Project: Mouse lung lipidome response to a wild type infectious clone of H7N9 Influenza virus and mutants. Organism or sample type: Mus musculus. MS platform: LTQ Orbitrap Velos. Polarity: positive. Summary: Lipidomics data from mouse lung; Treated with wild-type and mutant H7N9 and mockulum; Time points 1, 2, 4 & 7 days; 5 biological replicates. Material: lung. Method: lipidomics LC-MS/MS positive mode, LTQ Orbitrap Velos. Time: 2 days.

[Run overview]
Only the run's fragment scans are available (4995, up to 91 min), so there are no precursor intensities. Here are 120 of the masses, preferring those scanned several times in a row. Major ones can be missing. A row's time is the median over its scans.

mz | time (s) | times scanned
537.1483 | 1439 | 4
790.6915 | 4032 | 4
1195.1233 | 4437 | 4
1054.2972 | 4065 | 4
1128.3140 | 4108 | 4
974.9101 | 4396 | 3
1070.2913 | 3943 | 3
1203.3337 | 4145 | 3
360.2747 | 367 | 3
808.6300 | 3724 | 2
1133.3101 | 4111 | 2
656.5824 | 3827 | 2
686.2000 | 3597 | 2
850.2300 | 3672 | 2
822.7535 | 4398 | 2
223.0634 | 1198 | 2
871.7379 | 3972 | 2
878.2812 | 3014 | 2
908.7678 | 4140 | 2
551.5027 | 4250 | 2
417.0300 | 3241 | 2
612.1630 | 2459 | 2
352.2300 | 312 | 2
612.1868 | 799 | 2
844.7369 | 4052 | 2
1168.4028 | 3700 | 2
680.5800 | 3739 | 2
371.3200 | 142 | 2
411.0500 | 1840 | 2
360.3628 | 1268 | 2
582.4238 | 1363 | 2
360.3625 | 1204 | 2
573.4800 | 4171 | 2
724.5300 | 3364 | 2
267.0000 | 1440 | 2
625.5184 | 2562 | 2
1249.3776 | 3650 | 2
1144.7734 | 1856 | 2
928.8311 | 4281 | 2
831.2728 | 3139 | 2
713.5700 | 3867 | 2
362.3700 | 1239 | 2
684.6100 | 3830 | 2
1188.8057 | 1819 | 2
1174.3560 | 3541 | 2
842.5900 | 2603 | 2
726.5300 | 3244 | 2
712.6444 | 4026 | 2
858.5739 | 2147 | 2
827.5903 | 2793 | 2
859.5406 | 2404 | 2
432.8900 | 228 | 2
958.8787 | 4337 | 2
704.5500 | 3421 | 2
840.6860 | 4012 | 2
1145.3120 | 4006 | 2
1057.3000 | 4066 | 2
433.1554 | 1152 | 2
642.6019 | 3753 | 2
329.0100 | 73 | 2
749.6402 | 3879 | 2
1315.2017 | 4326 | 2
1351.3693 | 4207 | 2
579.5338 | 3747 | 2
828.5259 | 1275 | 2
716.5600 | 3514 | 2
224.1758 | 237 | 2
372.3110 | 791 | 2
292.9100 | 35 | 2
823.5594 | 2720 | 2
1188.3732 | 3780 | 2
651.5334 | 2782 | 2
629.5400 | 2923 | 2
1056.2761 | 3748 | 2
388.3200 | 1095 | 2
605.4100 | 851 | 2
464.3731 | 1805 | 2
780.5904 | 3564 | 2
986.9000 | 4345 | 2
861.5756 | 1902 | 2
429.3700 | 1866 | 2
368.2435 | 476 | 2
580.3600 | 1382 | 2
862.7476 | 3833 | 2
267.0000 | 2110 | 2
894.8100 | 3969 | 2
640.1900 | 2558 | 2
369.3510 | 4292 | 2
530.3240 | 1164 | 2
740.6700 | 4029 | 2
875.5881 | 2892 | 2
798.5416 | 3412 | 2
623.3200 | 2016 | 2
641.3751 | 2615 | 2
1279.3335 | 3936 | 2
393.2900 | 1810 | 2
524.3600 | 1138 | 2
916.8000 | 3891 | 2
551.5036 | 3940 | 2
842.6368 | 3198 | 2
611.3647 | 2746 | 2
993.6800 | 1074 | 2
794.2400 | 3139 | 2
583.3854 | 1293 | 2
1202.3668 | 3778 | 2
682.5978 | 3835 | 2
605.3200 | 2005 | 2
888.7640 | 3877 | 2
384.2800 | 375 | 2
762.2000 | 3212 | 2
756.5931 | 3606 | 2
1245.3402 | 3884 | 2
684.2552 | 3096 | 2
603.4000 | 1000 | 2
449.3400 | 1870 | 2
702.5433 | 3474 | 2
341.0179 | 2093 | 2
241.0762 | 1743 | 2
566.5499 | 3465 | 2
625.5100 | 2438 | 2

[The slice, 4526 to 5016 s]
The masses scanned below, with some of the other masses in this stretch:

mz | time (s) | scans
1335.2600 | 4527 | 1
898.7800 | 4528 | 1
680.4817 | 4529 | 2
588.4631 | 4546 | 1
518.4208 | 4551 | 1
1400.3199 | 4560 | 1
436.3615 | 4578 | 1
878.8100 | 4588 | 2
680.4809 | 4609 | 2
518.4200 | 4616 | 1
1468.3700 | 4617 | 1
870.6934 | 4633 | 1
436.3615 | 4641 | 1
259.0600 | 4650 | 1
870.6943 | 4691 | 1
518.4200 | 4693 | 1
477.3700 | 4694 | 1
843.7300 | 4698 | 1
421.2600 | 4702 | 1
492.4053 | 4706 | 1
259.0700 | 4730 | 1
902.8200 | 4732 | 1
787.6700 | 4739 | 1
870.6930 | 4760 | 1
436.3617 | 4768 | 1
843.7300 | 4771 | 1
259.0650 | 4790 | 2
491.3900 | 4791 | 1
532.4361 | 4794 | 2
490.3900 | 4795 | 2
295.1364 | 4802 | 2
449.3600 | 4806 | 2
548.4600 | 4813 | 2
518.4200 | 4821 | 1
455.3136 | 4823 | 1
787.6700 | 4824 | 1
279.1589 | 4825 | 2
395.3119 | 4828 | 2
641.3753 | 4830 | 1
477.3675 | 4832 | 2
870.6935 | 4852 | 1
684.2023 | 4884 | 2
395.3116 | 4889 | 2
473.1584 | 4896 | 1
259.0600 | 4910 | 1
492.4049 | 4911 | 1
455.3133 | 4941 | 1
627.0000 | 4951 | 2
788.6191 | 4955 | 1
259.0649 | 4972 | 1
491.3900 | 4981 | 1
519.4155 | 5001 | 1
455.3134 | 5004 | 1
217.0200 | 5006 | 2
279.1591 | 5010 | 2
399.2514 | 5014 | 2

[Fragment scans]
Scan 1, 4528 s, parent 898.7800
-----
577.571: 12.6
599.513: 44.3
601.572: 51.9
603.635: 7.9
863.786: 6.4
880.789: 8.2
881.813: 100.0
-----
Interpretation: Best ion formula, uncertain: C55H105NNaO6+. Another ion of the same compound would help confirm this.

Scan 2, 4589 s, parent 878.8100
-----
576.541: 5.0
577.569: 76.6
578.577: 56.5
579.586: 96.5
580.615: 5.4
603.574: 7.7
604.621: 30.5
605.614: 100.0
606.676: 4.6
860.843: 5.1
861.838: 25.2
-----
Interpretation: Best ion formula, uncertain: C55H106NO6+. What was isolated is the M+2 isotope of that ion.

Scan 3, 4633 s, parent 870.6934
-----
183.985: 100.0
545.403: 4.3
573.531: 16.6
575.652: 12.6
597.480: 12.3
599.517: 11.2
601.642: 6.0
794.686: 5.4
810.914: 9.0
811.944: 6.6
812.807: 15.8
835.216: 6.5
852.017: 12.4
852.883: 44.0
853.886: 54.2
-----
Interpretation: Best ion formula, uncertain: C50H97NO8P+. Some main peaks are unassigned, so the spectrum may be mixed.

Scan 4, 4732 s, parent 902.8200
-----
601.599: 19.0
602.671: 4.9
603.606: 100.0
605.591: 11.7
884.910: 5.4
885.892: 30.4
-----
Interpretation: Best ion formula, uncertain: C57H108NO6+.
Annotated peaks:
603.606 = C41H79O2+

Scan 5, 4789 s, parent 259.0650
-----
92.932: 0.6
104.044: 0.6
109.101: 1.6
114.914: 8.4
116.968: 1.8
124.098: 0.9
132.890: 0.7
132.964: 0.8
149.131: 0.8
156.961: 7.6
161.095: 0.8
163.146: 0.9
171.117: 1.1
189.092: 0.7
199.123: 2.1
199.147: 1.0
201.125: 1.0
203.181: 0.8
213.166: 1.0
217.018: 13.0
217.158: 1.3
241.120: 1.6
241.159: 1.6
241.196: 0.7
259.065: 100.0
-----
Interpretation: Precursor loses C3H6 to 217.018. Low-mass fragments fit 109.101 C8H13+.

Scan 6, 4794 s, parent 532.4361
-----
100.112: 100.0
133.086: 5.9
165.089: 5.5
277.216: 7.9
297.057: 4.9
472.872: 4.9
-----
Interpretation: Best ion formula, uncertain: C33H58NO4+. This scan alone may not settle the call. (p = 0.79).
Annotated peaks:
100.112 = C6H14N+
277.216 = C18H29O2+

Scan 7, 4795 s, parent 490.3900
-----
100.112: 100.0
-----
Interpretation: Candidate ion formulas, none certain: C30H52NO4+ 0.09. Low-mass fragments fit 100.112 C6H14N+.

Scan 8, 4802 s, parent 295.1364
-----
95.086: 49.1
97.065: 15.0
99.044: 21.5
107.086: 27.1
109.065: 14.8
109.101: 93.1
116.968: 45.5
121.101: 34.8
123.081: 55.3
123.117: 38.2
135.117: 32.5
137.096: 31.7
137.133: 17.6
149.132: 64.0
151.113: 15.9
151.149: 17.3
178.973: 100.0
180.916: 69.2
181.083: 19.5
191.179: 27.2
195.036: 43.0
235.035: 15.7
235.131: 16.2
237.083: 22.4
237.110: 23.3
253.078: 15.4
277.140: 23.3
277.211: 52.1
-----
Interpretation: Low-mass fragments fit 151.113 C10H15O+, 149.132 C11H17+, 135.117 C10H15+, 123.117 C9H15+, 123.081 C8H11O+, 121.101 C9H13+, 109.101 C8H13+, 109.065 C7H9O+, 107.086 C8H11+, 99.044 C5H7O2+, 95.086 C7H11+.

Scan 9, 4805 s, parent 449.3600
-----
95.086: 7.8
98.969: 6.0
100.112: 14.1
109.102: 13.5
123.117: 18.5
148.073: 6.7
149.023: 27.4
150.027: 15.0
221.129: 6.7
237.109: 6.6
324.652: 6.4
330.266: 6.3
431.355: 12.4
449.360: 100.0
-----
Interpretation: Low-mass fragments fit 123.117 C9H15+, 109.102 C8H13+, 100.112 C6H14N+, 95.086 C7H11+.

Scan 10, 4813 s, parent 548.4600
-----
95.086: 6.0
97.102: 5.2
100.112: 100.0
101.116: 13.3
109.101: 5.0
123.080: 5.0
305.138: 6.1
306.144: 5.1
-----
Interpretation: Low-mass fragments fit 123.080 C8H11O+, 100.112 C6H14N+, 97.102 C7H13+, 95.086 C7H11+.

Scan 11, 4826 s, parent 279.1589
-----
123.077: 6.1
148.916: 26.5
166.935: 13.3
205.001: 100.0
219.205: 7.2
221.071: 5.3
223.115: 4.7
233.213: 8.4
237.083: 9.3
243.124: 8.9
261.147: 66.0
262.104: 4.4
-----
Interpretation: Best ion formula, uncertain: C16H23O4+. Some main peaks are unassigned, so the spectrum may be mixed.

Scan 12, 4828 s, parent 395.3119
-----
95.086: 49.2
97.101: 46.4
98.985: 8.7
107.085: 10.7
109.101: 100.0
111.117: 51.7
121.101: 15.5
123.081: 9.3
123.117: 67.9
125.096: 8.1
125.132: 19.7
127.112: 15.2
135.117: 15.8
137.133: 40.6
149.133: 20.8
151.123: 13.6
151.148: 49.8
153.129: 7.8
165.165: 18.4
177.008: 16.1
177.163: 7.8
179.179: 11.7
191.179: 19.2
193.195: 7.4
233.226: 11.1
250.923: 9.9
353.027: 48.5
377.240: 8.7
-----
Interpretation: Low-mass fragments fit 165.165 C12H21+, 151.148 C11H19+, 151.123 C9H15N2+, 149.133 C11H17+, 137.133 C10H17+, 135.117 C10H15+, 127.112 C8H15O+, 125.132 C9H17+, 123.117 C9H15+, 123.081 C8H11O+, 121.101 C9H13+, 111.117 C8H15+, 109.101 C8H13+, 107.085 C8H11+, 97.101 C7H13+, 95.086 C7H11+.

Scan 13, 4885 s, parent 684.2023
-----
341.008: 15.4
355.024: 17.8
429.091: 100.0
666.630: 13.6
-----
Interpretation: Reads as siloxane background ion. This scan alone may not settle the call. (p = 0.93)

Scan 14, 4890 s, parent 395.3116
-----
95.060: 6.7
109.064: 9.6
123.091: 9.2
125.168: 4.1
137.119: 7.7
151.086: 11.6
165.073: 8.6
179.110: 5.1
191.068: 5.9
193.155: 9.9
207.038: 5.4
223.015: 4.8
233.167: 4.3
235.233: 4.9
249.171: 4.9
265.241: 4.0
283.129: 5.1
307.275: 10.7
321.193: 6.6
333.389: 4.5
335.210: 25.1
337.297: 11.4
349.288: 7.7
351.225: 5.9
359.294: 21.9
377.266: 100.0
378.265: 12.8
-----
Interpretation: Low-mass fragments fit 123.091 C7H11N2+, 95.060 C5H7N2+.

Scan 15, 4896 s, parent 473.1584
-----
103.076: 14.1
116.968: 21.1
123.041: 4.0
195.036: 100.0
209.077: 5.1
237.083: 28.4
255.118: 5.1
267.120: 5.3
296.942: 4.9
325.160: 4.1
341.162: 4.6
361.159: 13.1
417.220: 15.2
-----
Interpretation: Candidate ion formulas, none certain: C20H29N2O9S+ 0.09. Low-mass fragments fit 103.076 C5H11O2+.

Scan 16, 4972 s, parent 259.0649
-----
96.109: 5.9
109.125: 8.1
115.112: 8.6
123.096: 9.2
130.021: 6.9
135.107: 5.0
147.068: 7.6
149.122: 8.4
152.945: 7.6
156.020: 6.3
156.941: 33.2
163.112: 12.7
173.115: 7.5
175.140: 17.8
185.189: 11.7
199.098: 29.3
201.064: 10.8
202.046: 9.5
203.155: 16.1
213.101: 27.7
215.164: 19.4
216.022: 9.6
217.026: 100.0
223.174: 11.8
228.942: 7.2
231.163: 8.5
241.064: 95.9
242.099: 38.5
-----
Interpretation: Low-mass fragments fit 163.112 C11H15O+.

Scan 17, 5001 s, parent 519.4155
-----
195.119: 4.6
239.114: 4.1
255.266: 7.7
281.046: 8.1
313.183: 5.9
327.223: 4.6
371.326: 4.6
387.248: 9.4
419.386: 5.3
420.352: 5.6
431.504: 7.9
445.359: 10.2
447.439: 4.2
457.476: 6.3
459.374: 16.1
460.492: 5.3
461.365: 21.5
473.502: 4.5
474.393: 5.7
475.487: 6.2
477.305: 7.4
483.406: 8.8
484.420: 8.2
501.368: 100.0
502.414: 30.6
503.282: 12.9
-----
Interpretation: Best ion formula, uncertain: C31H55N2O4+. This scan alone may not settle the call.

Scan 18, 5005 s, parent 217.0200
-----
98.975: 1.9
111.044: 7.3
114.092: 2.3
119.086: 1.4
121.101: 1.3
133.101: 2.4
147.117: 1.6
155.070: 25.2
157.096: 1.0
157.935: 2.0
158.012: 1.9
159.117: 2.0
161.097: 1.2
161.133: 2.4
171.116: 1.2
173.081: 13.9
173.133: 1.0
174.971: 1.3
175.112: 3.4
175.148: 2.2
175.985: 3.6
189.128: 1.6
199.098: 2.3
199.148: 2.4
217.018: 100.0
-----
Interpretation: No annotation.

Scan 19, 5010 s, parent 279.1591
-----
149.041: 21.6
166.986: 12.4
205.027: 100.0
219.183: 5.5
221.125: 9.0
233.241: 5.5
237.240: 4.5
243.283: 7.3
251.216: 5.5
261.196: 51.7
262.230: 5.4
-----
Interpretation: Ion formula C16H23O4+; adduct and structure open. This scan alone may not settle the call. Some main peaks are unassigned, so the spectrum may be mixed.

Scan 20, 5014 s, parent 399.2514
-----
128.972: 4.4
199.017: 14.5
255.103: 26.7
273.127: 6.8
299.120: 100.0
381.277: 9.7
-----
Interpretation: Ion formula C18H40O7P+; adduct and structure open. This scan alone may not settle the call. Some main peaks are unassigned, so the spectrum may be mixed.

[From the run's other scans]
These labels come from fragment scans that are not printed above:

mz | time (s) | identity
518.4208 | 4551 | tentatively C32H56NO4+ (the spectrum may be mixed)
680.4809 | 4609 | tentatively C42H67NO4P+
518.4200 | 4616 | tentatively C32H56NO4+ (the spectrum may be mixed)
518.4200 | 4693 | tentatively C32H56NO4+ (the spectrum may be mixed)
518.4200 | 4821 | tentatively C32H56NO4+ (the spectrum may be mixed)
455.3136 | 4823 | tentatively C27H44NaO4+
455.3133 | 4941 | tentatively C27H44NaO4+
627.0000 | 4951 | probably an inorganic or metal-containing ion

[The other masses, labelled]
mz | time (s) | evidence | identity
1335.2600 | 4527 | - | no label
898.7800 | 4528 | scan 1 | tentatively C55H105NNaO6+
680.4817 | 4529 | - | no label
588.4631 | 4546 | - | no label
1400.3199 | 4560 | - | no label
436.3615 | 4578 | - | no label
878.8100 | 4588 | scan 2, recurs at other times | perhaps an isotope peak of C55H106NO6+ (perhaps background, or a peak's tail)
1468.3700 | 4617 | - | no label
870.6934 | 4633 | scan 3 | tentatively C50H97NO8P+ (the spectrum may be mixed)
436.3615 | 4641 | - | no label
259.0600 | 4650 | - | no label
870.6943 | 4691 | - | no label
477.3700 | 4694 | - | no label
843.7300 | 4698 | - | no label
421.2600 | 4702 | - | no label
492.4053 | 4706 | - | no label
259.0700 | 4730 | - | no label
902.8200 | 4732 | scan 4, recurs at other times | tentatively C57H108NO6+ (perhaps background, or a peak's tail)
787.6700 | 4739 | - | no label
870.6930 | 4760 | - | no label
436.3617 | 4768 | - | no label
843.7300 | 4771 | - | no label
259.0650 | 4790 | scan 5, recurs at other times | no label (perhaps background, or a peak's tail)
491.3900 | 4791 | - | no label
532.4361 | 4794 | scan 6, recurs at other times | tentatively C33H58NO4+ (perhaps background, or a peak's tail)
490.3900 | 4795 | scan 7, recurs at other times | no label (perhaps background, or a peak's tail)
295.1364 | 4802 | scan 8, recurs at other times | no label (perhaps background, or a peak's tail)
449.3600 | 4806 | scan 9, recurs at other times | no label (perhaps background, or a peak's tail)
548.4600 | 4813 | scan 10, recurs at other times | no label (perhaps background, or a peak's tail)
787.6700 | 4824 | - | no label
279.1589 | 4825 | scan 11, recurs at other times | tentatively C16H23O4+ (the spectrum may be mixed) (perhaps background, or a peak's tail)
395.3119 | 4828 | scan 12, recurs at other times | no label (perhaps background, or a peak's tail)
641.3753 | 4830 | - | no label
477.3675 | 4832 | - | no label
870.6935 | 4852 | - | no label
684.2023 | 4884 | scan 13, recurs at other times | probably a siloxane background ion (perhaps background, or a peak's tail)
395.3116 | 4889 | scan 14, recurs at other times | no label (perhaps background, or a peak's tail)
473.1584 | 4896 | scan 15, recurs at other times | no label (perhaps background, or a peak's tail)
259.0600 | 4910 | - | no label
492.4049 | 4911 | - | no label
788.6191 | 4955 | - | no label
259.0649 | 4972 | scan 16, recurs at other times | no label (perhaps background, or a peak's tail)
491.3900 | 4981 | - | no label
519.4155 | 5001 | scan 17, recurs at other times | tentatively C31H55N2O4+ (perhaps background, or a peak's tail)
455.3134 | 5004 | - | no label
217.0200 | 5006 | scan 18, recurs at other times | no label (perhaps background, or a peak's tail)
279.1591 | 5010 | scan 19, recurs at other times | probably C16H23O4+ (the spectrum may be mixed) (perhaps background, or a peak's tail)
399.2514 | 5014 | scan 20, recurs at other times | probably C18H40O7P+ (the spectrum may be mixed) (perhaps background, or a peak's tail)